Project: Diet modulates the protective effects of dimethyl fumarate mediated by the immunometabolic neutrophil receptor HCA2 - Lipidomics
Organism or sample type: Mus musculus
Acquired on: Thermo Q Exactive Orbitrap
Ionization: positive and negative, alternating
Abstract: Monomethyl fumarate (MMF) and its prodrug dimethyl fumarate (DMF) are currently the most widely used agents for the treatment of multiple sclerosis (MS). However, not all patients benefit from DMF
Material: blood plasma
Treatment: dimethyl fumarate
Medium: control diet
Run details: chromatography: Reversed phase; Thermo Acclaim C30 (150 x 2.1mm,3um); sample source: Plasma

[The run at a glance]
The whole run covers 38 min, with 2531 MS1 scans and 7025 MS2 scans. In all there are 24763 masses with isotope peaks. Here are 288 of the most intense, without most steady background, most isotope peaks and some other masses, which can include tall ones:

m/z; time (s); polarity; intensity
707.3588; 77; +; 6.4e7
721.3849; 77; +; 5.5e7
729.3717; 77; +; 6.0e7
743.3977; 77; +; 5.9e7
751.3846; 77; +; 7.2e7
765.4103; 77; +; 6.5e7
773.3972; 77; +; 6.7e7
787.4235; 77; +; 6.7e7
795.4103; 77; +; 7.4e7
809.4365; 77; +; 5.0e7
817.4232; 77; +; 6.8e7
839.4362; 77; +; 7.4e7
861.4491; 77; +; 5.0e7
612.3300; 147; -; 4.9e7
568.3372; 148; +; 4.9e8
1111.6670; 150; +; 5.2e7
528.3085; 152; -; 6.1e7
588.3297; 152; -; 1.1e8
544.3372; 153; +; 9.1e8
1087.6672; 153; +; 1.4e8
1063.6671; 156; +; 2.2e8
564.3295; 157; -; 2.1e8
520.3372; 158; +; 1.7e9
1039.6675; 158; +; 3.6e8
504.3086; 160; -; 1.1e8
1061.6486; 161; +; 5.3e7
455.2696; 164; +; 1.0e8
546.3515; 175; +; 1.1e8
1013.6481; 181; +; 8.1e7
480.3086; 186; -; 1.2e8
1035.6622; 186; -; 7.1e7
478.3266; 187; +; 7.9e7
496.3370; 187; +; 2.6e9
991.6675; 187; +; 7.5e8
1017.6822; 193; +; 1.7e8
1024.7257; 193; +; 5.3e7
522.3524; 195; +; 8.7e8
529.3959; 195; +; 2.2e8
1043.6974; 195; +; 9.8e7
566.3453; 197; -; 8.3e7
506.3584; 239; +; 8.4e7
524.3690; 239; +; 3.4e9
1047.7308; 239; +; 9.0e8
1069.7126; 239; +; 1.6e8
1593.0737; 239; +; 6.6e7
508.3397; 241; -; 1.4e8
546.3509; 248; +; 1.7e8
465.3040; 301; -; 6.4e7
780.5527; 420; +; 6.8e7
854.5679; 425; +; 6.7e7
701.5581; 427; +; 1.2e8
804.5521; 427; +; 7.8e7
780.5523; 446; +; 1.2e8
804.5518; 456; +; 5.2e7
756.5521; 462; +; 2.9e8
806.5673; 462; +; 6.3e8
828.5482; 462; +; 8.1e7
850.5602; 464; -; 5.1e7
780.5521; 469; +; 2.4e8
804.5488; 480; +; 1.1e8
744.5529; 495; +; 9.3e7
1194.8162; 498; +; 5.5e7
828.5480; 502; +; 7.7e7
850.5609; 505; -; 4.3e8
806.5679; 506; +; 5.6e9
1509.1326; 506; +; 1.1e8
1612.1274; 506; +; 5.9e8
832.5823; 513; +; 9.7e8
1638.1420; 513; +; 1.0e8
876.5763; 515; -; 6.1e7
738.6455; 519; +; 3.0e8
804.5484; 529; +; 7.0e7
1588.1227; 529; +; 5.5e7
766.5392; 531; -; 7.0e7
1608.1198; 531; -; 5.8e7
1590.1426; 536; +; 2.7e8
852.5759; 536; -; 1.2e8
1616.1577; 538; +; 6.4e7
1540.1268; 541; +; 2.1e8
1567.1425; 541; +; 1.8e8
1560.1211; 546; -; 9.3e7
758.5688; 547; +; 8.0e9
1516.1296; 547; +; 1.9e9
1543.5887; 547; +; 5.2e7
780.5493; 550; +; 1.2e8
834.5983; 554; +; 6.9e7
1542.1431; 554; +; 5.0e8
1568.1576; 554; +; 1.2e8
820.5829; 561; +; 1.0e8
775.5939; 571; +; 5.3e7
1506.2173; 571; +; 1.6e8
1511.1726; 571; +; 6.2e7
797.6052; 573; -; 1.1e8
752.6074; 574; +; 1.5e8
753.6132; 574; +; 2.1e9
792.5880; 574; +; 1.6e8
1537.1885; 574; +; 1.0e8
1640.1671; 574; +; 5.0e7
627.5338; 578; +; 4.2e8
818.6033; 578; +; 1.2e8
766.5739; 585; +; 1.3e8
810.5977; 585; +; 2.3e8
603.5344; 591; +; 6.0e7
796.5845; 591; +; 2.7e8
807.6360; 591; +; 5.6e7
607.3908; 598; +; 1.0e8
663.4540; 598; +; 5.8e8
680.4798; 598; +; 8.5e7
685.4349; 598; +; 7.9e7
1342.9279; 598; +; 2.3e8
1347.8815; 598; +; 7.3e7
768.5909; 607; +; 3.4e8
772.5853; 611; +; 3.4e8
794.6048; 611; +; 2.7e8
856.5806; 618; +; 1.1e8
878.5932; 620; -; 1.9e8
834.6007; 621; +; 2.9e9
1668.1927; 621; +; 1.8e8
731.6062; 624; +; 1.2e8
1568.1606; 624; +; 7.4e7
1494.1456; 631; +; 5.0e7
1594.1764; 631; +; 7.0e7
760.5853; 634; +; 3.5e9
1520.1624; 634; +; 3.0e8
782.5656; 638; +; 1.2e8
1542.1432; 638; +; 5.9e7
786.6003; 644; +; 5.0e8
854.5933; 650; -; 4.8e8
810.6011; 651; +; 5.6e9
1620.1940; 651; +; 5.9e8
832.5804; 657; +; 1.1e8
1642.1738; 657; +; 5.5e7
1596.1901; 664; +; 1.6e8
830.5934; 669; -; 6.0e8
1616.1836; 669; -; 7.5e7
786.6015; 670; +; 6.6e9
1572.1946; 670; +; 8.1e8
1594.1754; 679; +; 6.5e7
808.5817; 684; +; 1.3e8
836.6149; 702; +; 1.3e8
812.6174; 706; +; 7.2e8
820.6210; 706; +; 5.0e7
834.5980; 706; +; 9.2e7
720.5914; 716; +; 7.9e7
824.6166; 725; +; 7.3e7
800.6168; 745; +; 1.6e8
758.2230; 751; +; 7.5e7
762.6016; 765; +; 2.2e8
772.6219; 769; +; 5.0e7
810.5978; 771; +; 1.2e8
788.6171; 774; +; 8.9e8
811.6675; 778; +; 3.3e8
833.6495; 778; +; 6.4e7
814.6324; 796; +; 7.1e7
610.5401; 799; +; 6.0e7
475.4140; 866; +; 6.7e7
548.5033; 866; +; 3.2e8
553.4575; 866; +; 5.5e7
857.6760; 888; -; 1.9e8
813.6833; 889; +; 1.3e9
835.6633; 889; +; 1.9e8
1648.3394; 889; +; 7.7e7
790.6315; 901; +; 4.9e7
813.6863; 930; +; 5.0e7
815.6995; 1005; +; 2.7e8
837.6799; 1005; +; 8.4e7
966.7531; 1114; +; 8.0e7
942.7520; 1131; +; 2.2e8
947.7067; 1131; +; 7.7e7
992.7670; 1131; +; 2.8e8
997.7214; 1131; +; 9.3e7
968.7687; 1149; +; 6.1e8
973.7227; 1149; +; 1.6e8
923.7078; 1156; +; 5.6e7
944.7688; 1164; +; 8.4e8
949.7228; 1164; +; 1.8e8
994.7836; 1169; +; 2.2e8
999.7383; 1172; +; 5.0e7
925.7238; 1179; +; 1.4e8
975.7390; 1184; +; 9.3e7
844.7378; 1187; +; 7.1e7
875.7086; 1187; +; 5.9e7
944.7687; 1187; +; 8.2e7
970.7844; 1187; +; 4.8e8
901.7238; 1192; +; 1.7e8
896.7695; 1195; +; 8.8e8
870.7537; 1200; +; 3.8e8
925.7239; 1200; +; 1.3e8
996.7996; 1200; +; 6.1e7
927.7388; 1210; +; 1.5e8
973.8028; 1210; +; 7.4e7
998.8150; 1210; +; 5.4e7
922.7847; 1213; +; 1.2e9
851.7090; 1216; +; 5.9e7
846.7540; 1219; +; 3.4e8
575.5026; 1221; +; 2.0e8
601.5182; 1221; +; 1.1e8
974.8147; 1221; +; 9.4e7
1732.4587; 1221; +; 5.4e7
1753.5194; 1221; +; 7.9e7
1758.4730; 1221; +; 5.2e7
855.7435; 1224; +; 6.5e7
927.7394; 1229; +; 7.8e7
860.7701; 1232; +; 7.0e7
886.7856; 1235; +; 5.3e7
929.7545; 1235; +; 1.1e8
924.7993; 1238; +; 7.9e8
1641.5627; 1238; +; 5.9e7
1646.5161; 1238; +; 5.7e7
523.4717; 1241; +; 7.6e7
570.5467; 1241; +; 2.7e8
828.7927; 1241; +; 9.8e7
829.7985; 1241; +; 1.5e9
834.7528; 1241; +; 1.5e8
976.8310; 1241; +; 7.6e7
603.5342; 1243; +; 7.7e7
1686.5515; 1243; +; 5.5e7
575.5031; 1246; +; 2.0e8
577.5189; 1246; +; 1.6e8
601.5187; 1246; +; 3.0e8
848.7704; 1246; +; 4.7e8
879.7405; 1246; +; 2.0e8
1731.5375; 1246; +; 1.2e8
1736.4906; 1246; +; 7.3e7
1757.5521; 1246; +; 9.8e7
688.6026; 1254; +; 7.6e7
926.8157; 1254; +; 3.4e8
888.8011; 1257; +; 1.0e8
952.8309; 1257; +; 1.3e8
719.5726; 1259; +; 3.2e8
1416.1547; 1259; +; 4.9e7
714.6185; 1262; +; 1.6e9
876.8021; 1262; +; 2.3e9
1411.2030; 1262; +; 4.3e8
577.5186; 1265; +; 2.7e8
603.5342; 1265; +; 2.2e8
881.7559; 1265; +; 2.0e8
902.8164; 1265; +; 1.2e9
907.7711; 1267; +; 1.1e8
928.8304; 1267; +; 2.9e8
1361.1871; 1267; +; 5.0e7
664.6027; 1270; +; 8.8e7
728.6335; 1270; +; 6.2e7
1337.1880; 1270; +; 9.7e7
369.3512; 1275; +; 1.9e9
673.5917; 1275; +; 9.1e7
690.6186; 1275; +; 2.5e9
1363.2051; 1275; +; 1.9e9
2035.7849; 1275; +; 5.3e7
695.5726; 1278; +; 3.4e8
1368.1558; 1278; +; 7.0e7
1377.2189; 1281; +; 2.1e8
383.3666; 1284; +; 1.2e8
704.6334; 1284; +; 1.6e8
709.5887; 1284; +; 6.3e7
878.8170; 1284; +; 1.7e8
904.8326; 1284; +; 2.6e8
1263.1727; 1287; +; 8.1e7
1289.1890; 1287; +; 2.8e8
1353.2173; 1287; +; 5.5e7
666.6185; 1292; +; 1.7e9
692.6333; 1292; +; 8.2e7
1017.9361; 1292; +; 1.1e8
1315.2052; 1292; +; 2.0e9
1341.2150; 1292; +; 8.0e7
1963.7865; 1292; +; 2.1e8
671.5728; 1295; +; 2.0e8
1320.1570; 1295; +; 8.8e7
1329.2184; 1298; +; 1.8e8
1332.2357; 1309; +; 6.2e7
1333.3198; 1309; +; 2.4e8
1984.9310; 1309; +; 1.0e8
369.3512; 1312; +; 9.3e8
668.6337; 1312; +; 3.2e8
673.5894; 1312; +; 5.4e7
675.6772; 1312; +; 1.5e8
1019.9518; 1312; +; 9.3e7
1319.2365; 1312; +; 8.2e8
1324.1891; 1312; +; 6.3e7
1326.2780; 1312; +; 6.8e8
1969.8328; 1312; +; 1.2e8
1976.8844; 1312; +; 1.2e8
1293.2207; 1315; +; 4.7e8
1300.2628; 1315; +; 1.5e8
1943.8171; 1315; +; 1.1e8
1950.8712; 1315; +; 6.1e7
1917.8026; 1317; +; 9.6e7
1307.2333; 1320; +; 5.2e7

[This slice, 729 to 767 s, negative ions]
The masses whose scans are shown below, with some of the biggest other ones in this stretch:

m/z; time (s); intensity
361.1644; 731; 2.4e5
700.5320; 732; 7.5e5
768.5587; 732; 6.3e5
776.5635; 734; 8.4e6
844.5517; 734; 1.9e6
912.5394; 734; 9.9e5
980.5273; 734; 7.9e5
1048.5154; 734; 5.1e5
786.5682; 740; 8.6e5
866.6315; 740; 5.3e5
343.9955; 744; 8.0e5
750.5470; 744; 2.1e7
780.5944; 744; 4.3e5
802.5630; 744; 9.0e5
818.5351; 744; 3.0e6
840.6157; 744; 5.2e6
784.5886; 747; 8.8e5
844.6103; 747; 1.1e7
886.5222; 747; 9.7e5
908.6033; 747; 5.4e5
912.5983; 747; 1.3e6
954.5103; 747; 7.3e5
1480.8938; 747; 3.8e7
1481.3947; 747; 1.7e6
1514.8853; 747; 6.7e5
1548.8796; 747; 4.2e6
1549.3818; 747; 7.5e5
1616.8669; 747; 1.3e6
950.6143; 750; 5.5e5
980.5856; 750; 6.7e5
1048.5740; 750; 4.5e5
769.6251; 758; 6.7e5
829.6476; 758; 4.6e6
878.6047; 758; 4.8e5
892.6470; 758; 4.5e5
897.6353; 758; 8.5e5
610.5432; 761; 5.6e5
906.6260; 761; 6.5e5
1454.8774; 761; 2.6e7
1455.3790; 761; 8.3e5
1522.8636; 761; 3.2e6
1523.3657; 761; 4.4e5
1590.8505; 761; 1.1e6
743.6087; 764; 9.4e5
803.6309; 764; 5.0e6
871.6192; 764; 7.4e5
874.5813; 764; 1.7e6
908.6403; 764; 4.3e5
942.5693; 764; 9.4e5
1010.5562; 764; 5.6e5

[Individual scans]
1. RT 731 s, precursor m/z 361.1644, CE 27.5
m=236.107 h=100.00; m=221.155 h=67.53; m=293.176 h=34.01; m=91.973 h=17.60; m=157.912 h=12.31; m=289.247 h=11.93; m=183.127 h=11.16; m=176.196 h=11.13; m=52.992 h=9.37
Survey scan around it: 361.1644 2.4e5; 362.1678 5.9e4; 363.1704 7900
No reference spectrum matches. Formula candidates: C20H25O6-, score 0.87. The first would be C20H26O6 as [M-H]-.

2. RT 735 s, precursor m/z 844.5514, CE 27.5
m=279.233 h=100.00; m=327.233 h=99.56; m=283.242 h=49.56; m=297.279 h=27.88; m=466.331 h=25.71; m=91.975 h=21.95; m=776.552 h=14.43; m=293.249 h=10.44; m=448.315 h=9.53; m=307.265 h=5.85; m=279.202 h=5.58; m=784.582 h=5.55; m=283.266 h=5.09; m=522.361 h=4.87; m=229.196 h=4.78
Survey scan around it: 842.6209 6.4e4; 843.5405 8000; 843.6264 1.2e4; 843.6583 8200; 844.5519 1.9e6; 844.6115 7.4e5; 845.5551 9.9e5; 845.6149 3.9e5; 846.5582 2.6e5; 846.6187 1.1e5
Tentatively the lipid PE O-40:6 (C45H80NO7P, [M-H+HCOONa]-). This ion alone may not settle the call.
Annotated peaks: m/z 283.266 C18H35O2- | m/z 297.279 C19H37O2-

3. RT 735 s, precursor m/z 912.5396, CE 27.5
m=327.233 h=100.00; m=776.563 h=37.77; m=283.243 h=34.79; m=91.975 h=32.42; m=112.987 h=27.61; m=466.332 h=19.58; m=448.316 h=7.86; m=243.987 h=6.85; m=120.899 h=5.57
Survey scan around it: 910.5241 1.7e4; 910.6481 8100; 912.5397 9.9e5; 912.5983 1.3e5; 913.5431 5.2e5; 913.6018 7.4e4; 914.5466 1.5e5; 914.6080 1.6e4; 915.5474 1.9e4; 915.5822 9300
Probably PC 42:11;O, C50H78NO9P, as [M+HCOO]-.
Annotated peaks: m/z 243.987 C4H7NO9P- | m/z 283.243 C21H31-

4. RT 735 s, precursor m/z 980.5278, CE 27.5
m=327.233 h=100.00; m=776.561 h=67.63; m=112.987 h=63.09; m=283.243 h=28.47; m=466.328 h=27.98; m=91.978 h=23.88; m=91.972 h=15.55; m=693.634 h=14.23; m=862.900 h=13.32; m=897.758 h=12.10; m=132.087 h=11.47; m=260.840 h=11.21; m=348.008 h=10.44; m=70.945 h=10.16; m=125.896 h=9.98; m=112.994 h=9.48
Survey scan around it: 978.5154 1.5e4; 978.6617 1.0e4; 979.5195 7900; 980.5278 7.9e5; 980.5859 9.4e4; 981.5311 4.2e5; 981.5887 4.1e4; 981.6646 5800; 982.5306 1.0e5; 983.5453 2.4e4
Comes out with scan 3, and the two masses fit one molecule, C50H78NO9P, as [M+HCOO]- there and [M+HCOO+HCOONa]- here. That would make the ion C52H80NNaO13P-.
Annotated peaks: m/z 112.987 C2H2NaO4-

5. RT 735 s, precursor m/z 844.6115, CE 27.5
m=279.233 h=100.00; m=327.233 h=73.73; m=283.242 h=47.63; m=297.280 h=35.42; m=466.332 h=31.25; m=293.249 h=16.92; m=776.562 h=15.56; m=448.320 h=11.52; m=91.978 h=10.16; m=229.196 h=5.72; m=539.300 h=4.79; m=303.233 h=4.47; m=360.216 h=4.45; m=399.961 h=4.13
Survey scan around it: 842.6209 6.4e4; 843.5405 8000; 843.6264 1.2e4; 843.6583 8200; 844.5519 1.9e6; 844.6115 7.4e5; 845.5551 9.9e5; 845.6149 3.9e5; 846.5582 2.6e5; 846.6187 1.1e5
Tentative composition C46H87NO10P-. The spectrum may be mixed.
Annotated peaks: m/z 229.196 C17H25- | m/z 279.233 C18H31O2- | m/z 293.249 C19H33O2- | m/z 297.280 C19H37O2- | m/z 303.233 C20H31O2- | m/z 360.216 C14H35NO7P- | m/z 448.320 C23H47NO5P- | m/z 466.332 C23H49NO6P- | m/z 539.300 C25H48O10P- | m/z 776.562 C45H79NO7P-

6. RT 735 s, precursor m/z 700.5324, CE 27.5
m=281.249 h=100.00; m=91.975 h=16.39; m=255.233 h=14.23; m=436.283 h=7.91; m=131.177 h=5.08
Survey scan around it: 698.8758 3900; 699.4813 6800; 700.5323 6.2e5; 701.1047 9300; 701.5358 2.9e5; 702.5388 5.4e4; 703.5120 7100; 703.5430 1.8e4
Ion C39H75NO7P-, likely [M-H]- of C39H76NO7P; structure open. Likely class: Glycerophospholipids.
Annotated peaks: m/z 255.233 C16H31O2- | m/z 281.249 C18H33O2- | m/z 436.283 C21H43NO6P-

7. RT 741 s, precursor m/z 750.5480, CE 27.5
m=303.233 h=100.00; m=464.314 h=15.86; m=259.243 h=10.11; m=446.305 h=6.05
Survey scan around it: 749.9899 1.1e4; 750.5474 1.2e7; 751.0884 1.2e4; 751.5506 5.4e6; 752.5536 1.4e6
Ion C43H77NO7P-, likely [M-H]- of C43H78NO7P; structure open. Likely class: Glycerophospholipids.
Annotated peaks: m/z 259.243 C19H31- | m/z 303.233 C20H31O2- | m/z 446.305 C23H45NO5P- | m/z 464.314 C23H47NO6P-

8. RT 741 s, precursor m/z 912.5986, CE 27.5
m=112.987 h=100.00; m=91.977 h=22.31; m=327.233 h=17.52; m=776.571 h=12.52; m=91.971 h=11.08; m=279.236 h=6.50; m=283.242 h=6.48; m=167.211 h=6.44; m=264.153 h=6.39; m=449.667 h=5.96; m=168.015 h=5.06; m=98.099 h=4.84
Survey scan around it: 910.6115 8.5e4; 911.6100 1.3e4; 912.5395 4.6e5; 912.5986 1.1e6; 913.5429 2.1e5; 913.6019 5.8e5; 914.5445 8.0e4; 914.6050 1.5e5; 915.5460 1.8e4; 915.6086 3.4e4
Ion formula C47H88NNaO12P-; adduct and structure open. This ion alone may not settle the call.

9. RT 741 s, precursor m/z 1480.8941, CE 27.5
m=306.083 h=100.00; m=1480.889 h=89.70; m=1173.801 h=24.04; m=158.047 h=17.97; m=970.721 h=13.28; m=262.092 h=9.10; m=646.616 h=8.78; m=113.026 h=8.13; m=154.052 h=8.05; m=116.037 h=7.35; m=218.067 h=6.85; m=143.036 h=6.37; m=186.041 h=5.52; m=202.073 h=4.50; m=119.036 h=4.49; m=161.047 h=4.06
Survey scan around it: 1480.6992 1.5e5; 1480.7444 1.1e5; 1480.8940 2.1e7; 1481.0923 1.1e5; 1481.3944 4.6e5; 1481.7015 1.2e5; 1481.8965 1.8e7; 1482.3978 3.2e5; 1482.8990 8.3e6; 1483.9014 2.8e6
Tentative composition C73H130N3O27-.
Annotated peaks: m/z 113.026 C5H5O3- | m/z 116.037 C4H6NO3- | m/z 119.036 C4H7O4- | m/z 143.036 C6H7O4- | m/z 154.052 C7H8NO3- | m/z 158.047 C6H8NO4- | m/z 161.047 C6H9O5- | m/z 186.041 C7H8NO5- | m/z 202.073 C8H12NO5- | m/z 218.067 C8H12NO6- | m/z 262.092 C10H16NO7- | m/z 306.083 C11H16NO9- | m/z 1480.889 precursor

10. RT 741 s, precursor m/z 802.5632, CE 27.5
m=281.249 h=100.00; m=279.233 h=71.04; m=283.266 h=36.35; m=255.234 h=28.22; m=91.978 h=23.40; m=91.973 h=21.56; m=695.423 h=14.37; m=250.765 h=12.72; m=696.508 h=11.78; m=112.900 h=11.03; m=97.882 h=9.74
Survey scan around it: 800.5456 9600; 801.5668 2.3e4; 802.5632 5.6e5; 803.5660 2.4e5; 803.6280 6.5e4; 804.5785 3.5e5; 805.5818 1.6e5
Ion C43H81NO10P-, likely [M+HCOO]- of C42H80NO8P; structure open. Likely class: Glycerophospholipids.
Annotated peaks: m/z 255.234 C16H31O2- | m/z 279.233 C18H31O2- | m/z 281.249 C18H33O2- | m/z 283.266 C18H35O2-

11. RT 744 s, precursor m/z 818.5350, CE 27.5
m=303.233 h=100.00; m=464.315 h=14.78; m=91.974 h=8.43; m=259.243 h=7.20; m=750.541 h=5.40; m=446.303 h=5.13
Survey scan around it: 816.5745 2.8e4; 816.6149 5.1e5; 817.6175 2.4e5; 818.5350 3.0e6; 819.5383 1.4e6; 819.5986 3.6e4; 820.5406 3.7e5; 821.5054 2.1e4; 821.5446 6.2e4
Comes out with scan 7, and together they fit one molecule, C43H78NO7P, as [M-H]- there and [M-H+HCOONa]- here. Probably PE O-38:5, C43H78NO7P, as [M-H+HCOONa]-. This ion alone may not settle the call.

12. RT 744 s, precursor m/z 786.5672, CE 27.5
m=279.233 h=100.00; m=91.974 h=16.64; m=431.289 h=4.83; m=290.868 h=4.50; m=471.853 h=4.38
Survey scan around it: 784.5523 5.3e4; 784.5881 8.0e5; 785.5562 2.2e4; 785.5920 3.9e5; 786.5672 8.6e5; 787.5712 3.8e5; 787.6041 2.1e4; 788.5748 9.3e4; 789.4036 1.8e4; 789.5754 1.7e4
Tentatively the lipid PC O-34:3 (C42H80NO7P, [M+HCOO]-).
Annotated peaks: m/z 279.233 C18H31O2-

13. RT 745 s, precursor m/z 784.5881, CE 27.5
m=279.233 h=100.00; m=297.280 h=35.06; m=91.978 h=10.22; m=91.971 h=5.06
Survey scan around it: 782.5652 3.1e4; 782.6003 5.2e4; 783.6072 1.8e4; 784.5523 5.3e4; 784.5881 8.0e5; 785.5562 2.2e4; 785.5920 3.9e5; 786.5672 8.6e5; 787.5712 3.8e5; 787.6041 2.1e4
Ion C44H83NO8P-, likely [M-H]- of C44H84NO8P; structure open. Likely class: Glycerophospholipids.
Annotated peaks: m/z 279.233 C18H31O2- | m/z 297.280 C19H37O2-

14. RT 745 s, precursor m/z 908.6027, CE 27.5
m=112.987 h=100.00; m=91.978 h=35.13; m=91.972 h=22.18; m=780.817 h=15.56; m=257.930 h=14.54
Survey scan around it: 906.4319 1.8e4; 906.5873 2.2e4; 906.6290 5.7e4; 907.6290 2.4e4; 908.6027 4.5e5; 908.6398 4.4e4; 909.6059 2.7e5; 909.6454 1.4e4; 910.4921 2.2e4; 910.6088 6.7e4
Tentative composition C50H87NO11P-. A better scan would help confirm this.

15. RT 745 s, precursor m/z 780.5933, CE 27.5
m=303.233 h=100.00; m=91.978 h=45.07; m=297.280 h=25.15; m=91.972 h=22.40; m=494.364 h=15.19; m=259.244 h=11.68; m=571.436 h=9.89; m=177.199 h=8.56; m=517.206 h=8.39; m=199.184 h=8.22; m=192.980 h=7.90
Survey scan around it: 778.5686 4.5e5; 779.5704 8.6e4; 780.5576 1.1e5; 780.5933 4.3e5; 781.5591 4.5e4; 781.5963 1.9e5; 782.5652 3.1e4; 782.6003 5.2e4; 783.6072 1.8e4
Ion C45H83NO7P-, likely [M-H]- of C45H84NO7P; structure open. Likely class: Glycerophospholipids.
Annotated peaks: m/z 259.244 C19H31- | m/z 297.280 C19H37O2- | m/z 303.233 C20H31O2- | m/z 494.364 C25H53NO6P-

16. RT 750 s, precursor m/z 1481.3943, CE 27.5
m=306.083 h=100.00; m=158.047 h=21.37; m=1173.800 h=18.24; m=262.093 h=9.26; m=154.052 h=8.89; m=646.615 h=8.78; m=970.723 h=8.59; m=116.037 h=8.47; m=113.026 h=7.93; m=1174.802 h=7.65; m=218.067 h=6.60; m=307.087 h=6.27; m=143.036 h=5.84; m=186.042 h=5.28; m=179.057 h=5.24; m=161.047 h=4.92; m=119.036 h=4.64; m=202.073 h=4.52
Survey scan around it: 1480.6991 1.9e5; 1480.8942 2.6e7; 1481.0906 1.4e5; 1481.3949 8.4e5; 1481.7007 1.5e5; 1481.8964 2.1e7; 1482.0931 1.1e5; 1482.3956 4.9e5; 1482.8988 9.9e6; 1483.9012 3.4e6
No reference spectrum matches. No confident formula. Low-mass fragments fit 154.052 C7H8NO3-, 113.026 C5H5O3-.

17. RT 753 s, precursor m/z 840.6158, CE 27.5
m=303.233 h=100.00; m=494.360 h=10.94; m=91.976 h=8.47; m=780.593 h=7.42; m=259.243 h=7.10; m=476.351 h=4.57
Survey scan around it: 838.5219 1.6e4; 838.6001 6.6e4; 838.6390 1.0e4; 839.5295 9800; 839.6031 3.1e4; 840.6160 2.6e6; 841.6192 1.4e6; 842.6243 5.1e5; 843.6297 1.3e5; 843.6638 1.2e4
Ion C47H87NO9P-, likely [M+HCOO]- of C46H86NO7P; structure open. Likely class: Glycerophospholipids.
Annotated peaks: m/z 259.243 C19H31- | m/z 303.233 C20H31O2- | m/z 476.351 C25H51NO5P- | m/z 494.360 C25H53NO6P- | m/z 780.593 C45H83NO7P- (loss of C2H4O2)

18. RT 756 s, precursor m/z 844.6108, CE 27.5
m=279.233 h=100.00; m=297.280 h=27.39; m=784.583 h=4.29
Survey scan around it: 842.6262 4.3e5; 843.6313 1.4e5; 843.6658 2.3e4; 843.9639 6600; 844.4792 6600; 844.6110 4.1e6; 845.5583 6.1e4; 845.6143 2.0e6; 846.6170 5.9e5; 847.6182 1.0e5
[M+HCOO]- of PC 18:2_19:0, C45H86NO8P (rule-based lipid annotation).
Annotated peaks: m/z 279.233 C18H31O2- | m/z 297.280 C19H37O2-

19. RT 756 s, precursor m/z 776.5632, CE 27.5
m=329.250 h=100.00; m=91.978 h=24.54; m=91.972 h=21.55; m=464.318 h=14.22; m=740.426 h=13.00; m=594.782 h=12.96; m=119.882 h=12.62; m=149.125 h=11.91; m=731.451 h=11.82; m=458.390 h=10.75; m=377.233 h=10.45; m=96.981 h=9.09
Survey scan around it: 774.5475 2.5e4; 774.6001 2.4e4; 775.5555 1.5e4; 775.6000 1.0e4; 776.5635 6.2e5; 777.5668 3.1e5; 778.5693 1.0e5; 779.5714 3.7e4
This mass peaks at the same time as that of scan 2, and the two masses fit one molecule, C45H80NO7P, as [M-H+HCOONa]- there and [M-H]- here. So this ion is probably C45H79NO7P-.
Annotated peaks: m/z 329.250 C22H33O2- | m/z 464.318 C23H47NO6P-

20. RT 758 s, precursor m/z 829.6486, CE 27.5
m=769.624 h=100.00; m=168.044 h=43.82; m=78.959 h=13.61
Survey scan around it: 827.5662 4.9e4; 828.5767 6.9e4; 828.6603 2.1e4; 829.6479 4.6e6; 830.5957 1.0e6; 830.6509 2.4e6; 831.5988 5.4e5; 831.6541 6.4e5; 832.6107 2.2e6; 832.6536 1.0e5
Lipid SM 40:2;O2 (C45H89N2O6P, [M+HCOO]-); chains and positions are not fixed.
Annotated peaks: m/z 78.959 O3P- | m/z 168.044 C4H11NO4P- | m/z 769.624 C44H86N2O6P- (loss of C2H4O2)

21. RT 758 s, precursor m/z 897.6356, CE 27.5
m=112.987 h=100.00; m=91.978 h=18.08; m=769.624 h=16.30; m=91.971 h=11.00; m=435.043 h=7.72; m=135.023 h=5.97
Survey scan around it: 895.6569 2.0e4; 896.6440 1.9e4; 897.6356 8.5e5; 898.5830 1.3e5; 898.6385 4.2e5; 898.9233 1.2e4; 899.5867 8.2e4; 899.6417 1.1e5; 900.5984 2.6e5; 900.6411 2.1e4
Appears at about the same time as scan 20, and the two masses fit one molecule, C45H89N2O6P, as [M+HCOO]- there and [M+HCOO+HCOONa]- here. The ion is then C47H91N2NaO10P-.
Annotated peaks: m/z 112.987 C2H2NaO4-

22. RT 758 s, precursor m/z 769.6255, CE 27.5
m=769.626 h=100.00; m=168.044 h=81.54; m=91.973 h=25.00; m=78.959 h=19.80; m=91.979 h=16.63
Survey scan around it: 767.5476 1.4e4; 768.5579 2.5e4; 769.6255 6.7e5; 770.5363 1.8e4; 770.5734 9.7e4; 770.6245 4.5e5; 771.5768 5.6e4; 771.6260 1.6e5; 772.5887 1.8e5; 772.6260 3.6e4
Elutes with scan 20, whose fragments include this mass, so it may be a piece broken off in the ion source. Without that clue: Tentatively the lipid SM 39:2;O2 (C44H87N2O6P, [M-H]-).
Annotated peaks: m/z 78.959 O3P- | m/z 168.044 C4H11NO4P- | m/z 769.626 precursor

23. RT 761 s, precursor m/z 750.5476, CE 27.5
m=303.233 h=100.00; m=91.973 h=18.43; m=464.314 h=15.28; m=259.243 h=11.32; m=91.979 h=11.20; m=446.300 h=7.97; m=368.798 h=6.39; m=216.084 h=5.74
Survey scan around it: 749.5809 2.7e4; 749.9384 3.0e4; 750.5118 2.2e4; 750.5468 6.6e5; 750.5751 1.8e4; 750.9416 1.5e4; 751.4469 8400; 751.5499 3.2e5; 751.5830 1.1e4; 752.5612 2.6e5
This mass peaks at the same time as that of scan 11, and the two masses fit one molecule, C43H78NO7P, as [M-H+HCOONa]- there and [M-H]- here. So this ion is probably C43H77NO7P-.
Annotated peaks: m/z 216.084 C16H10N- | m/z 259.243 C19H31- | m/z 303.233 C20H31O2- | m/z 464.314 C23H47NO6P-

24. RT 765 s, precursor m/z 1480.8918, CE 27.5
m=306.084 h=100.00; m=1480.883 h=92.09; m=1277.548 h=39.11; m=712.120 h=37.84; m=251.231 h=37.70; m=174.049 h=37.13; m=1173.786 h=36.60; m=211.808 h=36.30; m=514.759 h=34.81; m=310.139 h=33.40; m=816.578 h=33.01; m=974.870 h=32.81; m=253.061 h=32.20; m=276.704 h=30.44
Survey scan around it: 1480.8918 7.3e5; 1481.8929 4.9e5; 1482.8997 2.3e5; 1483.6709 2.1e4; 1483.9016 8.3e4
Ion C73H130N3O27-, likely [M-H]- of C73H131N3O27; structure open. A better scan would help confirm this.
Annotated peaks: m/z 253.061 C14H9N2O3- | m/z 306.084 C11H16NO9- | m/z 1480.883 precursor
Structure candidates for C73H131N3O27 [M-H]-, most likely first: 34% CCCCCCCCC=CCCCCCCCCCCCCCC(=O)NC(COC1OC(CO)C(OC2OC(CO)C(OC3OC(CO)C(O)C(O)C3NC(C)=O)C(OC3(C(=O)O)CC(O)C(NC(=O)CO)C(C(O)C(O)CO)O3)C2O)C(O)C1O)C(O)C=CCCCCCCCCCCCCC | 66% something else

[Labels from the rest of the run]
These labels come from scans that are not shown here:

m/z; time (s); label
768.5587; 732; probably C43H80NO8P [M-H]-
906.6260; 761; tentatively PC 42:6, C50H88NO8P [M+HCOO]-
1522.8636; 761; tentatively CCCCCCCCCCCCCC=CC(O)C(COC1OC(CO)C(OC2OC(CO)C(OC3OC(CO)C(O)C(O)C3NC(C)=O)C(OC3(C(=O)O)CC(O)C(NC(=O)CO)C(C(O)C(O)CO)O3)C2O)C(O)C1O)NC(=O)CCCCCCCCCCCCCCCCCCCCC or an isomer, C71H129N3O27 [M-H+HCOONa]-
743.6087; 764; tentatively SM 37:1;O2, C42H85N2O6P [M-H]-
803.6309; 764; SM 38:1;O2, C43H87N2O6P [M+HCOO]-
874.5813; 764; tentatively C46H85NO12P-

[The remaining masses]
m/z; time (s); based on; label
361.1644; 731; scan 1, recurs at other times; no label (perhaps background, or a peak's tail)
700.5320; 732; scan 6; probably C39H76NO7P [M-H]-
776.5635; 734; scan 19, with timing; probably [M-H]- of the molecule that gives 844.5517 (tentatively PE O-40:6)
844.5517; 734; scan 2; tentatively PE O-40:6, C45H80NO7P [M-H+HCOONa]-
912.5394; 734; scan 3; likely PC 42:11;O, C50H78NO9P [M+HCOO]-
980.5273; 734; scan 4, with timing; probably [M+HCOO+HCOONa]- of the molecule that gives 912.5394 (likely PC 42:11;O)
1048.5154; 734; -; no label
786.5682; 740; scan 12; tentatively PC O-34:3, C42H80NO7P [M+HCOO]-
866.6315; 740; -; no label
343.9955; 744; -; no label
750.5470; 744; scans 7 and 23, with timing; probably [M-H]- of the molecule that gives 818.5351 (likely PE O-38:5)
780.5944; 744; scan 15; probably C45H84NO7P [M-H]-
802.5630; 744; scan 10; probably C42H80NO8P [M+HCOO]-
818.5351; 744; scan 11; likely PE O-38:5, C43H78NO7P [M-H+HCOONa]-
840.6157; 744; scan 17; probably C46H86NO7P [M+HCOO]-
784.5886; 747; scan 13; probably C44H84NO8P [M-H]-
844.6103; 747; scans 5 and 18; PC 18:2_19:0, C45H86NO8P [M+HCOO]-
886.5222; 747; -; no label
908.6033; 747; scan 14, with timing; tentatively C50H87NO11P-, though it may just be [M+HCOO+HCOONa]- of the molecule that gives 840.6157 (C46H86NO7P)
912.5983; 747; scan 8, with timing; probably [M+HCOO+HCOONa]- of the molecule that gives 844.6103 (PC 18:2_19:0)
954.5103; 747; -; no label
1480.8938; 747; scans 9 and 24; probably C73H131N3O27 [M-H]-
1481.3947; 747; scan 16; no label
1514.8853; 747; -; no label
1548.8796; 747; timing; probably [M-H+HCOONa]- of the molecule that gives 1480.8938 (C73H131N3O27)
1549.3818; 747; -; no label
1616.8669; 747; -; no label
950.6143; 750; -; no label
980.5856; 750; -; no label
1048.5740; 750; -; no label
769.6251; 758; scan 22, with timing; tentatively SM 39:2;O2, C44H87N2O6P [M-H]-, though it may just be an in-source fragment of the molecule that gives 829.6476 (SM 40:2;O2)
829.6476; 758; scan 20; SM 40:2;O2, C45H89N2O6P [M+HCOO]-
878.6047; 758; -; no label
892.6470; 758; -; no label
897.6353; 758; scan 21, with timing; probably [M+HCOO+HCOONa]- of the molecule that gives 829.6476 (SM 40:2;O2)
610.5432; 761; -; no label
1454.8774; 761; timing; probably [M-H]- of the molecule that gives 1522.8636 (C71H129N3O27)
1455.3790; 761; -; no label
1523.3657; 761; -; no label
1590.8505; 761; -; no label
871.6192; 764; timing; probably [M+HCOO+HCOONa]- of the molecule that gives 803.6309 (SM 38:1;O2)
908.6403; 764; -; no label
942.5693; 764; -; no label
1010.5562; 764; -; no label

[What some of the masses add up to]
- At 734 s, 2 masses probably come from one molecule, likely PC 42:11;O (C50H78NO9P): 912.5394 [M+HCOO]- and 980.5273 [M+HCOO+HCOONa]-.
- At 734 s, 2 masses probably come from one molecule, tentatively PE O-40:6 (C45H80NO7P): 844.5517 [M-H+HCOONa]- and 776.5635 [M-H]-.
- At 744 s, 2 masses probably come from one molecule, likely PE O-38:5 (C43H78NO7P): 818.5351 [M-H+HCOONa]- and 750.5470 [M-H]-.
- At 747 s, 2 masses probably come from one molecule, PC 18:2_19:0 (C45H86NO8P): 844.6103 [M+HCOO]- and 912.5983 [M+HCOO+HCOONa]-.
- At 747 s, 2 masses probably come from one molecule, C73H131N3O27: 1480.8938 [M-H]- and 1548.8796 [M-H+HCOONa]-.
- At 758 s, 2 masses probably come from one molecule, SM 40:2;O2 (C45H89N2O6P): 829.6476 [M+HCOO]- and 897.6353 [M+HCOO+HCOONa]-.
- At 761 s, 2 masses probably come from one molecule, tentatively CCCCCCCCCCCCCC=CC(O)C(COC1OC(CO)C(OC2OC(CO)C(OC3OC(CO)C(O)C(O)C3NC(C)=O)C(OC3(C(=O)O)CC(O)C(NC(=O)CO)C(C(O)C(O)CO)O3)C2O)C(O)C1O)NC(=O)CCCCCCCCCCCCCCCCCCCCC or an isomer (C71H129N3O27): 1522.8636 [M-H+HCOONa]- and 1454.8774 [M-H]-.
- At 764 s, 2 masses probably come from one molecule, SM 38:1;O2 (C43H87N2O6P): 803.6309 [M+HCOO]- and 871.6192 [M+HCOO+HCOONa]-.